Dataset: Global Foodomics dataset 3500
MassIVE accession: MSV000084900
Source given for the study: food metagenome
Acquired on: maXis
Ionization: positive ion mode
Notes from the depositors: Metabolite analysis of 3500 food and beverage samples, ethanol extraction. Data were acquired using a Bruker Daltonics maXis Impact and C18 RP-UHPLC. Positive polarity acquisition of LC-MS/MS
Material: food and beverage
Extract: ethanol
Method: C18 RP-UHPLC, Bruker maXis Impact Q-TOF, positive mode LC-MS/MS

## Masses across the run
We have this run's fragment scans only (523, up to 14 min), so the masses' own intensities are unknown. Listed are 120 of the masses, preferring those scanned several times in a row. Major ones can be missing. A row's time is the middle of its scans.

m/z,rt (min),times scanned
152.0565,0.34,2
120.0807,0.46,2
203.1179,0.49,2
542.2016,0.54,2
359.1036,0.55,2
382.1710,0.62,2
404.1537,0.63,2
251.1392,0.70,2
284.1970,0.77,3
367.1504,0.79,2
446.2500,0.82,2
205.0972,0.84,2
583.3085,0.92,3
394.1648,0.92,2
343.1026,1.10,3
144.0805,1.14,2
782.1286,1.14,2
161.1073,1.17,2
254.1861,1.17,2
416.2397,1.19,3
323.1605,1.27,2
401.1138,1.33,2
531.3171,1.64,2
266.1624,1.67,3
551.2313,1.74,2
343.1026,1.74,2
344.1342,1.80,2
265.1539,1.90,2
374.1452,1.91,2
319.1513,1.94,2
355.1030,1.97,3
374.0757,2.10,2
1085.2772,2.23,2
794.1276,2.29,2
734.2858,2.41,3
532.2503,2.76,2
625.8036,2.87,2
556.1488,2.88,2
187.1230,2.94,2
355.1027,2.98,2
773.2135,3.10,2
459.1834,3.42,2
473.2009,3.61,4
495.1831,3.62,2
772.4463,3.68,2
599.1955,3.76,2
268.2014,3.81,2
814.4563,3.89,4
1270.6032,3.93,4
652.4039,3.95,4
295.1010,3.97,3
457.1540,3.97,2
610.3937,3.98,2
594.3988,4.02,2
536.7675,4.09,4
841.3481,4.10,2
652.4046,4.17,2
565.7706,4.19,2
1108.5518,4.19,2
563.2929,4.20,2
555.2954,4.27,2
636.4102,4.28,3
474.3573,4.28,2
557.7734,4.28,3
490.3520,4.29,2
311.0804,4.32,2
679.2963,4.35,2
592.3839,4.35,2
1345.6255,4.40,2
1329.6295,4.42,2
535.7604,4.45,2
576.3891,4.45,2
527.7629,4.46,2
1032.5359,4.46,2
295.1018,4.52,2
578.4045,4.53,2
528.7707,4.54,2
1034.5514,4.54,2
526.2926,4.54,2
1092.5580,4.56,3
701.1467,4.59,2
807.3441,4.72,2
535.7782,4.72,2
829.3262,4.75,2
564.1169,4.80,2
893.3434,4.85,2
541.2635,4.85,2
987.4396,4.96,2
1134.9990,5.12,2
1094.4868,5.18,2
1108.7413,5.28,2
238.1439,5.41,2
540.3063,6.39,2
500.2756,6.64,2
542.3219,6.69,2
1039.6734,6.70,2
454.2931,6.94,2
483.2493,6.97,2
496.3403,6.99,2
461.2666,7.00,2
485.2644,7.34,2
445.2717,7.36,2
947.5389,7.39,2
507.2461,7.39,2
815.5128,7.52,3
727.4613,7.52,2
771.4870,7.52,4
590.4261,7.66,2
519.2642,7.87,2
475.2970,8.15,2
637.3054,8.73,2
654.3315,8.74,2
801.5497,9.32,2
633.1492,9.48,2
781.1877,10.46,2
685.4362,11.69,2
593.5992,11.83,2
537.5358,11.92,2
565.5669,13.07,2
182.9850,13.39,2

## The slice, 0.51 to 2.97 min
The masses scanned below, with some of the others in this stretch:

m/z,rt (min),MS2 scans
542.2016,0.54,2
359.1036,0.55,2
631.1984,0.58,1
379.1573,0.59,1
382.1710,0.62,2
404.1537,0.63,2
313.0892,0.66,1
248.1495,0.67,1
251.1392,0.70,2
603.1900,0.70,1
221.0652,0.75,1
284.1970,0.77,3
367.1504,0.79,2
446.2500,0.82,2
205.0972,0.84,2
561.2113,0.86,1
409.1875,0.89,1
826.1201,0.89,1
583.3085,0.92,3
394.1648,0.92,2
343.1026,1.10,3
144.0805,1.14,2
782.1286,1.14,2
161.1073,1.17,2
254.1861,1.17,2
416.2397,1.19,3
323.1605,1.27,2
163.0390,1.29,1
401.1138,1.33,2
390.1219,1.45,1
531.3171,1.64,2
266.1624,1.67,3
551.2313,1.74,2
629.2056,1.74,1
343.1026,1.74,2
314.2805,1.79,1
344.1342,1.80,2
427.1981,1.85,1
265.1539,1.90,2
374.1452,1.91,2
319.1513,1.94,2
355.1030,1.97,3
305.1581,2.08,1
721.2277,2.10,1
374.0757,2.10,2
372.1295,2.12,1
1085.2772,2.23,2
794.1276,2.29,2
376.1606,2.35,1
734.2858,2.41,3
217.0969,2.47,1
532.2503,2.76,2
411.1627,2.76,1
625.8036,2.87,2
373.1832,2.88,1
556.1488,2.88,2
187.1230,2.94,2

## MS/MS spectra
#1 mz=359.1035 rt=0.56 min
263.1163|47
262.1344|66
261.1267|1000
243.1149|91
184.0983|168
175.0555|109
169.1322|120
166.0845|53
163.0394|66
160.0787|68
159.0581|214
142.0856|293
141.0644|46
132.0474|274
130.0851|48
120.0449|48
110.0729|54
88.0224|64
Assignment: Likely Phosphopantetheine, CC(C)(COP(=O)(O)O)C(O)C(=O)NCCC(=O)NCCS (C11H23N2O7PS, [M+H]+). Estimated probability 0.80. Likely class: Organic phosphoric acids and derivatives.
Structure candidates for C11H23N2O7PS [M+H]+, most likely first: Phosphopantetheine, CC(C)(COP(=O)(O)O)C(O)C(=O)NCCC(=O)NCCS 80%; none of these 20%
Annotated peaks: m/z 263.1163 C10H20N2O4P+ (CH4O3S lost); m/z 261.1267 C11H21N2O3S+ (H3PO4 lost); m/z 169.1322 C9H17N2O+ (C2H7O6PS lost); m/z 163.0394 C9H7O3+; m/z 160.0787 C7H14NOS+ (C4H10NO6P lost); m/z 159.0581 C6H11N2OS+; m/z 142.0856 C7H12NO2+; m/z 132.0474 C5H10NOS+; m/z 130.0851 C6H12NO2+; m/z 120.0449 C7H6NO+; m/z 88.0224 C3H6NS+

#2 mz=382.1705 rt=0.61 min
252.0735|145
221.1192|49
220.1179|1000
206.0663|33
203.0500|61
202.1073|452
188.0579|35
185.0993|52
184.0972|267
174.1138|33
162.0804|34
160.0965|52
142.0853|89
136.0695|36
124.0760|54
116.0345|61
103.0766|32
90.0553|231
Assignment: [M+H]+ of C15H27NO10; a weak lead is CC(C)(COC1OC(CO)C(O)C(O)C1O)C(O)C(=O)NCCC(=O)O or something close to it. Estimated probability 0.56. Likely class: Fatty Acyls.
Structure candidates for C15H27NO10 [M+H]+, most likely first: CC(C)(COC1OC(CO)C(O)C(O)C1O)C(O)C(=O)NCCC(=O)O 24%; none of these 76%
Annotated peaks: m/z 220.1179 C9H18NO5+ (C6H10O5 lost); m/z 202.1073 C9H16NO4+ (C6H12O6 lost); m/z 184.0972 C9H14NO3+ (C6H14O7 lost); m/z 160.0965 C7H14NO3+; m/z 142.0853 C7H12NO2+; m/z 124.0760 C7H10NO+; m/z 116.0345 C4H6NO3+; m/z 90.0553 C3H8NO2+

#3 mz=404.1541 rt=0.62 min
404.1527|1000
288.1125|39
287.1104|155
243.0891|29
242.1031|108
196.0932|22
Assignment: Appears at about the same time as scan 2, and together they fit one molecule, C15H27NO10, as [M+H]+ there and [M+Na]+ here. The ion is then C15H27NNaO10+.
Annotated peaks: m/z 404.1527 C15H27NNaO10+ (precursor); m/z 242.1031 C11H16NO5+; m/z 196.0932 C8H15NNaO3+

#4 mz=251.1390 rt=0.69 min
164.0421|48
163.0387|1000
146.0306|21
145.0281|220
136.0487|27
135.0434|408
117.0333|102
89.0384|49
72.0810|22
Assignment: Likely Caffeoyl putrescin, NCCCCNC(=O)C=Cc1ccc(O)c(O)c1 (C13H18N2O3, [M+H]+). Estimated probability 0.88. Likely class: Cinnamic acids and derivatives.
Structure candidates for C13H18N2O3 [M+H]+, most likely first: Caffeoyl putrescin, NCCCCNC(=O)C=Cc1ccc(O)c(O)c1 88%; none of these 12%
Annotated peaks: m/z 163.0387 C9H7O3+ caffeoyl acylium; m/z 135.0434 C8H7O2+ (C5H12N2O lost); m/z 117.0333 C8H5O+ (C5H14N2O2 lost); m/z 89.0384 C7H5+ (C6H14N2O3 lost)

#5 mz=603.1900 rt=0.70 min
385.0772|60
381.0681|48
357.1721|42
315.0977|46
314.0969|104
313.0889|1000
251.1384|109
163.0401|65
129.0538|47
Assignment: Ion formula probably C24H36NaO16+. Estimated probability 0.84. Likely class: Carboxylic acids and derivatives.
Annotated peaks: m/z 385.0772 C16H17O11+; m/z 381.0681 C13H17O13+; m/z 313.0889 C12H18NaO8+; m/z 129.0538 C6H9O3+

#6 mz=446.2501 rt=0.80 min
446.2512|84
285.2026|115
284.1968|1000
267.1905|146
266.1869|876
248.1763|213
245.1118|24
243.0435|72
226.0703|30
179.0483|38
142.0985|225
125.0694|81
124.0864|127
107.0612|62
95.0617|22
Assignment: Likely formula C20H35N3O8 ([M+H]+, ion C20H36N3O8+). Estimated probability 0.80.
Annotated peaks: m/z 446.2512 C20H36N3O8+ (precursor); m/z 284.1968 C14H26N3O3+ (C6H10O5 lost); m/z 266.1869 C14H24N3O2+ (C6H12O6 lost); m/z 248.1763 C14H22N3O+ (C6H14O7 lost); m/z 124.0864 C6H10N3+; m/z 107.0612 C6H7N2+

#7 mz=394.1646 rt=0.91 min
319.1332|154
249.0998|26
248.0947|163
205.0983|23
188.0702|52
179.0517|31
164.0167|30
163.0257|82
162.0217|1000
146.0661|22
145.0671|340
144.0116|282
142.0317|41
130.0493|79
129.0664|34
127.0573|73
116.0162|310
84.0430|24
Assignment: Likely formula C15H27N3O7S ([M+H]+, ion C15H28N3O7S+). Estimated probability 0.99. Likely class: Carboxylic acids and derivatives.
Structure candidates for C15H27N3O7S [M+H]+, most likely first: NC(CCC(=O)NC(CSCCCCCO)C(=O)NCC(=O)O)C(=O)O 9%; CC(C)(CCO)SCC(NC(=O)CCC(N)C(=O)O)C(=O)NCC(=O)O 9%; CCCC(O)CSCC(NC(=O)CCC(N)C(=O)O)C(=O)NCC(=O)O 5%; none of these 77%
Annotated peaks: m/z 319.1332 C13H23N2O5S+ (C2H5NO2 lost); m/z 248.0947 C10H18NO4S+ (C5H10N2O3 lost); m/z 188.0702 C11H10NO2+; m/z 162.0217 C5H8NO3S+; m/z 145.0671 C7H13OS+; m/z 144.0116 C5H6NO2S+; m/z 142.0317 C6H8NOS+; m/z 130.0493 C5H8NO3+; m/z 127.0573 C7H11S+; m/z 116.0162 C4H6NOS+

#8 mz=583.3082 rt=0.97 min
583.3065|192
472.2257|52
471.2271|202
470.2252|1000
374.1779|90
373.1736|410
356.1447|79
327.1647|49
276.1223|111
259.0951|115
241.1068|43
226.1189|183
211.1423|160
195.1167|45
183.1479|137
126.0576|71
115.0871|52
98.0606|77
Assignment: By mass alone: 115.0871 C5H11N2O+, 98.0606 C5H8NO+.

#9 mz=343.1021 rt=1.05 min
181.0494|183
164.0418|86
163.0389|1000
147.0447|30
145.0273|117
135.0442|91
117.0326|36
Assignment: [M+H]+ of C15H18O9; a weak lead is Caffeic acid hexoside, O=C(C=Cc1ccc(O)c(O)c1)OC1OC(CO)C(O)C(O)C1O or something close to it. Estimated probability 0.60. Likely class: Cinnamic acids and derivatives.
Annotated peaks: m/z 181.0494 C9H9O4+ (C6H10O5 lost); m/z 163.0389 C9H7O3+ (C6H12O6 lost); m/z 145.0273 C9H5O2+ (C6H14O7 lost); m/z 135.0442 C8H7O2+

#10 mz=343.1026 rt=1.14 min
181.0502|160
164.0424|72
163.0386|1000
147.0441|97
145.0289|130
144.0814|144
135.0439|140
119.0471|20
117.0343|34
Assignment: [M+H]+ of C15H18O9; a weak lead is Caffeic acid hexoside, O=C(C=Cc1ccc(O)c(O)c1)OC1OC(CO)C(O)C(O)C1O or something close to it. Estimated probability 0.59. Likely class: Cinnamic acids and derivatives.
Annotated peaks: m/z 181.0502 C9H9O4+ (C6H10O5 lost); m/z 163.0386 C9H7O3+ (C6H12O6 lost); m/z 147.0441 C9H7O2+ (C6H12O7 lost); m/z 145.0289 C9H5O2+ (C6H14O7 lost); m/z 135.0439 C8H7O2+

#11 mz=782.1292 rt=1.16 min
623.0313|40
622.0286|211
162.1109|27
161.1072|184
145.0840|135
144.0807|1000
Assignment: By mass alone: 161.1072 C10H13N2+, 144.0807 C10H10N+.

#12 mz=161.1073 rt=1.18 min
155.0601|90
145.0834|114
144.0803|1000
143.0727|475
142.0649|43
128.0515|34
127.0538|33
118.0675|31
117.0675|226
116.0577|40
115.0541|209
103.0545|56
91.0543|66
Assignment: Likely Tryptamine, NCCc1c[nH]c2ccccc12 (C10H12N2, [M+H]+). Estimated probability 0.83. Likely class: Indoles and derivatives.
Structure candidates for C10H12N2 [M+H]+, most likely first: Tryptamine, NCCc1c[nH]c2ccccc12 83%; none of these 17%
Annotated peaks: m/z 144.0803 C10H10N+ (NH3 lost); m/z 143.0727 C10H9N+•; m/z 115.0541 C9H7+ (CH6N2 lost); m/z 103.0545 C8H7+ (C2H6N2 lost); m/z 91.0543 C7H7+ (C3H6N2 lost)

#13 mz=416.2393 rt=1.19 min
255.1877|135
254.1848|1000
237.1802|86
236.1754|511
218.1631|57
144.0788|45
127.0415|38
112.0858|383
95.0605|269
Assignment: Likely formula C19H33N3O7 ([M+H]+, ion C19H34N3O7+). Estimated probability 0.81.
Annotated peaks: m/z 254.1848 C13H24N3O2+ (C6H10O5 lost); m/z 236.1754 C13H22N3O+ (C6H12O6 lost); m/z 112.0858 C5H10N3+; m/z 95.0605 C5H7N2+

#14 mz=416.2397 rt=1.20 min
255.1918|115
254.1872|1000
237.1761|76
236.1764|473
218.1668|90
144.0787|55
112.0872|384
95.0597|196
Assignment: Likely formula C19H33N3O7 ([M+H]+, ion C19H34N3O7+). Estimated probability 0.81.
Annotated peaks: m/z 236.1764 C13H22N3O+ (C6H12O6 lost); m/z 112.0872 C5H10N3+; m/z 95.0597 C5H7N2+

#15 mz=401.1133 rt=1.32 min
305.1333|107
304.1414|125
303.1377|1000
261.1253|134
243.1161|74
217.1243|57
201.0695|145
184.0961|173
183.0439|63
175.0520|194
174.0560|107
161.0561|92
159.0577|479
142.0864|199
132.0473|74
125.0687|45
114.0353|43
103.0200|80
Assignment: Tentatively S-acetylphosphopantotheine, CC(=O)SCCNC(=O)CCNC(=O)C(O)C(C)(C)COP(=O)(O)O (C13H25N2O8PS, [M+H]+). Estimated probability 0.64. Likely class: Carboxylic acids and derivatives. A better scan would help confirm this.
Structure candidates for C13H25N2O8PS [M+H]+, most likely first: S-acetylphosphopantotheine, CC(=O)SCCNC(=O)CCNC(=O)C(O)C(C)(C)COP(=O)(O)O 64%; none of these 36%
Annotated peaks: m/z 303.1377 C13H23N2O4S+ (H3PO4 lost); m/z 217.1243 C11H21O2S+ (C2H5N2O6P lost); m/z 184.0961 C9H14NO3+; m/z 175.0520 C7H12O3P+; m/z 161.0561 C5H9N2O4+; m/z 142.0864 C7H12NO2+; m/z 132.0473 C5H10NOS+

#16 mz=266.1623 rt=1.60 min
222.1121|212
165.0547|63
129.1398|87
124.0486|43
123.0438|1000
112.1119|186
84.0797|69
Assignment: By mass alone: 112.1119 C7H14N+, 84.0797 C5H10N+.

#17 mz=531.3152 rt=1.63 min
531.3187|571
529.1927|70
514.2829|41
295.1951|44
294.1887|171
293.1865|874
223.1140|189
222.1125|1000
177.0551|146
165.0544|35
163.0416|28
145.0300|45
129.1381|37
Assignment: Likely Kukoamine A, O=C(CCc1ccc(O)c(O)c1)NCCCNCCCCNCCCNC(=O)CCc1ccc(O)c(O)c1 (C28H42N4O6, [M+H]+). Estimated probability 0.82. Likely class: Phenols.
Structure candidates for C28H42N4O6 [M+H]+, most likely first: Kukoamine A, O=C(CCc1ccc(O)c(O)c1)NCCCNCCCCNCCCNC(=O)CCc1ccc(O)c(O)c1 82%; Kukoamine B, NCCCN(CCCCNCCCNC(=O)CCc1ccc(O)c(O)c1)C(=O)CCc1ccc(O)c(O)c1 14%; none of these 4%
Annotated peaks: m/z 531.3187 C28H43N4O6+ (precursor); m/z 293.1865 C16H25N2O3+; m/z 222.1125 C12H16NO3+; m/z 177.0551 C10H9O3+

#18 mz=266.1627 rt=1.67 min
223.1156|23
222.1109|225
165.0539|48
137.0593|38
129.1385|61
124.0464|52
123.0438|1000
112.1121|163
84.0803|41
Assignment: By mass alone: 129.1385 C7H17N2+, 112.1121 C7H14N+.

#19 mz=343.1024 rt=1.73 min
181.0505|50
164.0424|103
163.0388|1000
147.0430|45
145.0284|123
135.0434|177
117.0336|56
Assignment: [M+H]+ of C15H18O9; a weak lead is Caffeic acid hexoside, O=C(C=Cc1ccc(O)c(O)c1)OC1OC(CO)C(O)C(O)C1O or something close to it. Estimated probability 0.60. Likely class: Cinnamic acids and derivatives.
Annotated peaks: m/z 163.0388 C9H7O3+ (C6H12O6 lost); m/z 147.0430 C9H7O2+ (C6H12O7 lost); m/z 145.0284 C9H5O2+ (C6H14O7 lost); m/z 135.0434 C8H7O2+; m/z 117.0336 C8H5O+

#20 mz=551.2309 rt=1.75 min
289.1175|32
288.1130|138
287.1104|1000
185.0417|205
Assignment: Ion formula probably C22H40NaO14+. Estimated probability 0.70.
Annotated peaks: m/z 185.0417 C6H10NaO5+

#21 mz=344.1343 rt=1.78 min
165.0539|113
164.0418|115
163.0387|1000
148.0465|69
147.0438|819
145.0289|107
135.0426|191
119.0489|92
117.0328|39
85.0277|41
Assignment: Likely formula C15H18O8 ([M+NH4]+, ion C15H22NO8+). Estimated probability 0.90.
Annotated peaks: m/z 165.0539 C9H9O3+ (C6H13NO5 lost); m/z 163.0387 C9H7O3+ (C6H15NO5 lost); m/z 147.0438 C9H7O2+ (C6H15NO6 lost); m/z 145.0289 C9H5O2+; m/z 119.0489 C8H7O+; m/z 85.0277 C4H5O2+

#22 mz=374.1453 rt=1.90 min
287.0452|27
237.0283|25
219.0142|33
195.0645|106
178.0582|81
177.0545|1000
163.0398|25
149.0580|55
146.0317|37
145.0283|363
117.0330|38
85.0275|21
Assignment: [M+NH4]+ of C16H20O9; a weak lead is COc1cc(C=CC(=O)O)ccc1OC1OC(CO)C(O)C(O)C1O or something close to it. Estimated probability 0.53. Likely class: Organooxygen compounds.
Structure candidates for C16H20O9 [M+NH4]+, most likely first: COc1cc(C=CC(=O)O)ccc1OC1OC(CO)C(O)C(O)C1O 36%; Feruloyl Hexoside, COc1cc(C=CC(=O)OC2OC(CO)C(O)C(O)C2O)ccc1O 12%; none of these 52%
Annotated peaks: m/z 195.0645 C10H11O4+ (C6H13NO5 lost); m/z 177.0545 C10H9O3+ (C6H15NO6 lost); m/z 145.0283 C9H5O2+

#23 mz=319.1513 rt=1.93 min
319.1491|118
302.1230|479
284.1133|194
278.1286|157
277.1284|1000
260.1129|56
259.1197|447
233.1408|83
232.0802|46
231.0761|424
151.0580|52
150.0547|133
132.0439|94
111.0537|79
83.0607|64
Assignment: Ion formula probably C14H19N6O3+. Estimated probability 0.77.
Annotated peaks: m/z 319.1491 C14H19N6O3+ (precursor); m/z 302.1230 C14H16N5O3+ (NH3 lost); m/z 284.1133 C14H14N5O2+ (H2O + NH3 lost); m/z 277.1284 C13H17N4O3+ (CH2N2 lost); m/z 260.1129 C12H14N5O2+ (C2H5NO lost); m/z 259.1197 C13H15N4O2+ (CH4N2O lost); m/z 233.1408 C12H17N4O+ (C2H2N2O2 lost); m/z 231.0761 C12H11N2O3+ (C2H8N4 lost); m/z 150.0547 C8H8NO2+ (C6H11N5O lost); m/z 132.0439 C8H6NO+ (C6H13N5O2 lost); m/z 83.0607 C4H7N2+

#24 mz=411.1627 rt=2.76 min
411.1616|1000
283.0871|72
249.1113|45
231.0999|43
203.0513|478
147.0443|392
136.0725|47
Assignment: Likely formula C18H28O9 ([M+Na]+, ion C18H28NaO9+). Estimated probability 0.85.
Annotated peaks: m/z 411.1616 C18H28NaO9+ (precursor); m/z 249.1113 C14H17O4+; m/z 231.0999 C12H16NaO3+ (C6H12O6 lost); m/z 203.0513 C6H12NaO6+; m/z 147.0443 C9H7O2+

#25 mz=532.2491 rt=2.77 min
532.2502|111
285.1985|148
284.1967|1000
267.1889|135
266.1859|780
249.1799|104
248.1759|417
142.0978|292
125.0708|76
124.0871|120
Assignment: Ion formula probably C23H38N3O11+. Estimated probability 0.60.
Annotated peaks: m/z 532.2502 C23H38N3O11+ (precursor); m/z 284.1967 C14H26N3O3+; m/z 266.1859 C14H24N3O2+; m/z 248.1759 C14H22N3O+; m/z 142.0978 C6H12N3O+; m/z 125.0708 C6H9N2O+; m/z 124.0871 C6H10N3+

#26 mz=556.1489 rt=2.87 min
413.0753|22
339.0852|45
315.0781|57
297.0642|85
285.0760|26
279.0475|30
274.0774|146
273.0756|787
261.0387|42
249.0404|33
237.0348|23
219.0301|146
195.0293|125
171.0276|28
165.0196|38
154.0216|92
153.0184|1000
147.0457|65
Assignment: Ion formula probably C24H30NO12S+. Estimated probability 0.69.
Structure candidates for C24H29NO12S [M+H]+, most likely first: NC(CSC(CC(=O)c1c(O)cc(OC2OC(CO)C(O)C(O)C2O)cc1O)c1ccc(O)cc1)C(=O)O (in silico) 11%; none of these 89%
Annotated peaks: m/z 339.0852 C19H15O6+; m/z 297.0642 C10H17O8S+; m/z 273.0756 C15H13O5+; m/z 261.0387 C13H9O6+; m/z 195.0293 C9H7O5+; m/z 153.0184 C7H5O4+

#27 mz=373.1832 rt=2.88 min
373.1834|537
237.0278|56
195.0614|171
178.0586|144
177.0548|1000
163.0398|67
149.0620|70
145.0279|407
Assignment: Likely formula C16H30O8 ([M+Na]+, ion C16H30NaO8+). A better scan would help confirm this. Estimated probability 0.81.
Annotated peaks: m/z 373.1834 C16H30NaO8+ (precursor); m/z 195.0614 C8H12NaO4+ (C8H18O4 lost); m/z 177.0548 C10H9O3+; m/z 145.0279 C9H5O2+

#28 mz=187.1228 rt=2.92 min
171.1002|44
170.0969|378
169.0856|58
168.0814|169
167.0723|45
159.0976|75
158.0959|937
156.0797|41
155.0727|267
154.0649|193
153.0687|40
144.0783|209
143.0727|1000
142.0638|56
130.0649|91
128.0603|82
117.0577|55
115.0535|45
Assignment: Tentatively Tetrahydroharman, CC1NCCc2c1[nH]c1ccccc21 (C12H14N2, [M+H]+). Estimated probability 0.63.
Structure candidates for C12H14N2 [M+H]+, most likely first: Tetrahydroharman, CC1NCCc2c1[nH]c1ccccc21 63%; 1-methyl-2,3,4,5-tetrahydro-1H-pyrido[4,3-b]indole, CC1NCCc2[nH]c3ccccc3c21 6%; none of these 31%
Annotated peaks: m/z 170.0969 C12H12N+ (NH3 lost); m/z 158.0959 C11H12N+ (CH3N lost); m/z 156.0797 C11H10N+ (CH5N lost); m/z 155.0727 C11H9N+•; m/z 143.0727 C10H9N+•; m/z 130.0649 C9H8N+ (C3H7N lost); m/z 115.0535 C9H7+ (C3H8N2 lost)

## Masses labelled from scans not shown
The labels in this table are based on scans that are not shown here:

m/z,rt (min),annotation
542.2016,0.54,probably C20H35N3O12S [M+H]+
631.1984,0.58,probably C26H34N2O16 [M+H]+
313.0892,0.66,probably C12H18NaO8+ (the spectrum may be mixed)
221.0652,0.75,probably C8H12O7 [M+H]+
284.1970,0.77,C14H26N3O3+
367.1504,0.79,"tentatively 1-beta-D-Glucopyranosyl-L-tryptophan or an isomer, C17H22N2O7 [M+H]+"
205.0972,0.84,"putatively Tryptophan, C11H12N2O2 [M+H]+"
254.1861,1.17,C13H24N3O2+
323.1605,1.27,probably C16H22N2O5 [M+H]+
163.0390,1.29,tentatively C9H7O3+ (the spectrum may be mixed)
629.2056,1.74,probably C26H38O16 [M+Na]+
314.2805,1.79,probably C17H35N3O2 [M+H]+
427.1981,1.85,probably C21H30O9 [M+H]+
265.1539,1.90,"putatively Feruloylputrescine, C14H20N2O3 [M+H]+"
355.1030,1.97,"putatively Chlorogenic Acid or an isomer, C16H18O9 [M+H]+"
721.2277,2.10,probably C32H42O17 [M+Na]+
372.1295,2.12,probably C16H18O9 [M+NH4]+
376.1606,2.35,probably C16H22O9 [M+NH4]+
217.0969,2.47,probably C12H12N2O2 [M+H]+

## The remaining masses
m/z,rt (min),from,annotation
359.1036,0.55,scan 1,"likely Phosphopantetheine, C11H23N2O7PS [M+H]+"
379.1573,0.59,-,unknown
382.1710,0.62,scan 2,"tentatively CC(C)(COC1OC(CO)C(O)C(O)C1O)C(O)C(=O)NCCC(=O)O or an isomer, C15H27NO10 [M+H]+"
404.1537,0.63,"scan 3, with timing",probably [M+Na]+ of the molecule that gives 382.1710 (C15H27NO10)
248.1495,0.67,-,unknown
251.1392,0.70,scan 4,"likely Caffeoyl putrescin, C13H18N2O3 [M+H]+"
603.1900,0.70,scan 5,tentatively C24H36NaO16+
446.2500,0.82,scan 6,probably C20H35N3O8 [M+H]+
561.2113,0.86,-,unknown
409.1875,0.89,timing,probably [2M+H]+ of the molecule that gives 205.0972 (putatively Tryptophan)
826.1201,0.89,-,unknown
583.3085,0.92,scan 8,unknown
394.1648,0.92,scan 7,probably C15H27N3O7S [M+H]+
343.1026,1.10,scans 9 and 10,"tentatively Caffeic acid hexoside or an isomer, C15H18O9 [M+H]+"
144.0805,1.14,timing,probably [M+H-NH3]+ of the molecule that gives 161.1073 (likely Tryptamine)
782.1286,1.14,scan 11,unknown
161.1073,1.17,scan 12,"likely Tryptamine, C10H12N2 [M+H]+"
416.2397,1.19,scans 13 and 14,probably C19H33N3O7 [M+H]+
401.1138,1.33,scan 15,"tentatively S-acetylphosphopantotheine, C13H25N2O8PS [M+H]+"
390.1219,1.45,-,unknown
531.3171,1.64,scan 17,"likely Kukoamine A, C28H42N4O6 [M+H]+"
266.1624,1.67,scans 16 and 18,unknown
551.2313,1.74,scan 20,tentatively C22H40NaO14+
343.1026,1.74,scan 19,"tentatively Caffeic acid hexoside or an isomer, C15H18O9 [M+H]+"
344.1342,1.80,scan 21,probably C15H18O8 [M+NH4]+
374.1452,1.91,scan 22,"tentatively COc1cc(C=CC(=O)O)ccc1OC1OC(CO)C(O)C(O)C1O or an isomer, C16H20O9 [M+NH4]+"
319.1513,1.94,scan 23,tentatively C14H19N6O3+
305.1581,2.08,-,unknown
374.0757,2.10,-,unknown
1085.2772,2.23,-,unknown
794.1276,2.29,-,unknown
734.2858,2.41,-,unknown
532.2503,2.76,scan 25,tentatively C23H38N3O11+
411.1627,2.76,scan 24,probably C18H28O9 [M+Na]+
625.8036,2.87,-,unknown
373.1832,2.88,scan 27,probably C16H30O8 [M+Na]+
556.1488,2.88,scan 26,tentatively C24H30NO12S+
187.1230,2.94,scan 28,"tentatively Tetrahydroharman, C12H14N2 [M+H]+"

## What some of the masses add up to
- At 0.62 min, 2 masses probably come from one molecule, tentatively CC(C)(COC1OC(CO)C(O)C(O)C1O)C(O)C(=O)NCCC(=O)O or an isomer (C15H27NO10): 382.1710 [M+H]+ and 404.1537 [M+Na]+.
- At 0.84 min, 2 masses probably come from one molecule, putatively Tryptophan (C11H12N2O2): 205.0972 [M+H]+ and 409.1875 [2M+H]+.
- At 1.17 min, 2 masses probably come from one molecule, likely Tryptamine (C10H12N2): 161.1073 [M+H]+ and 144.0805 [M+H-NH3]+.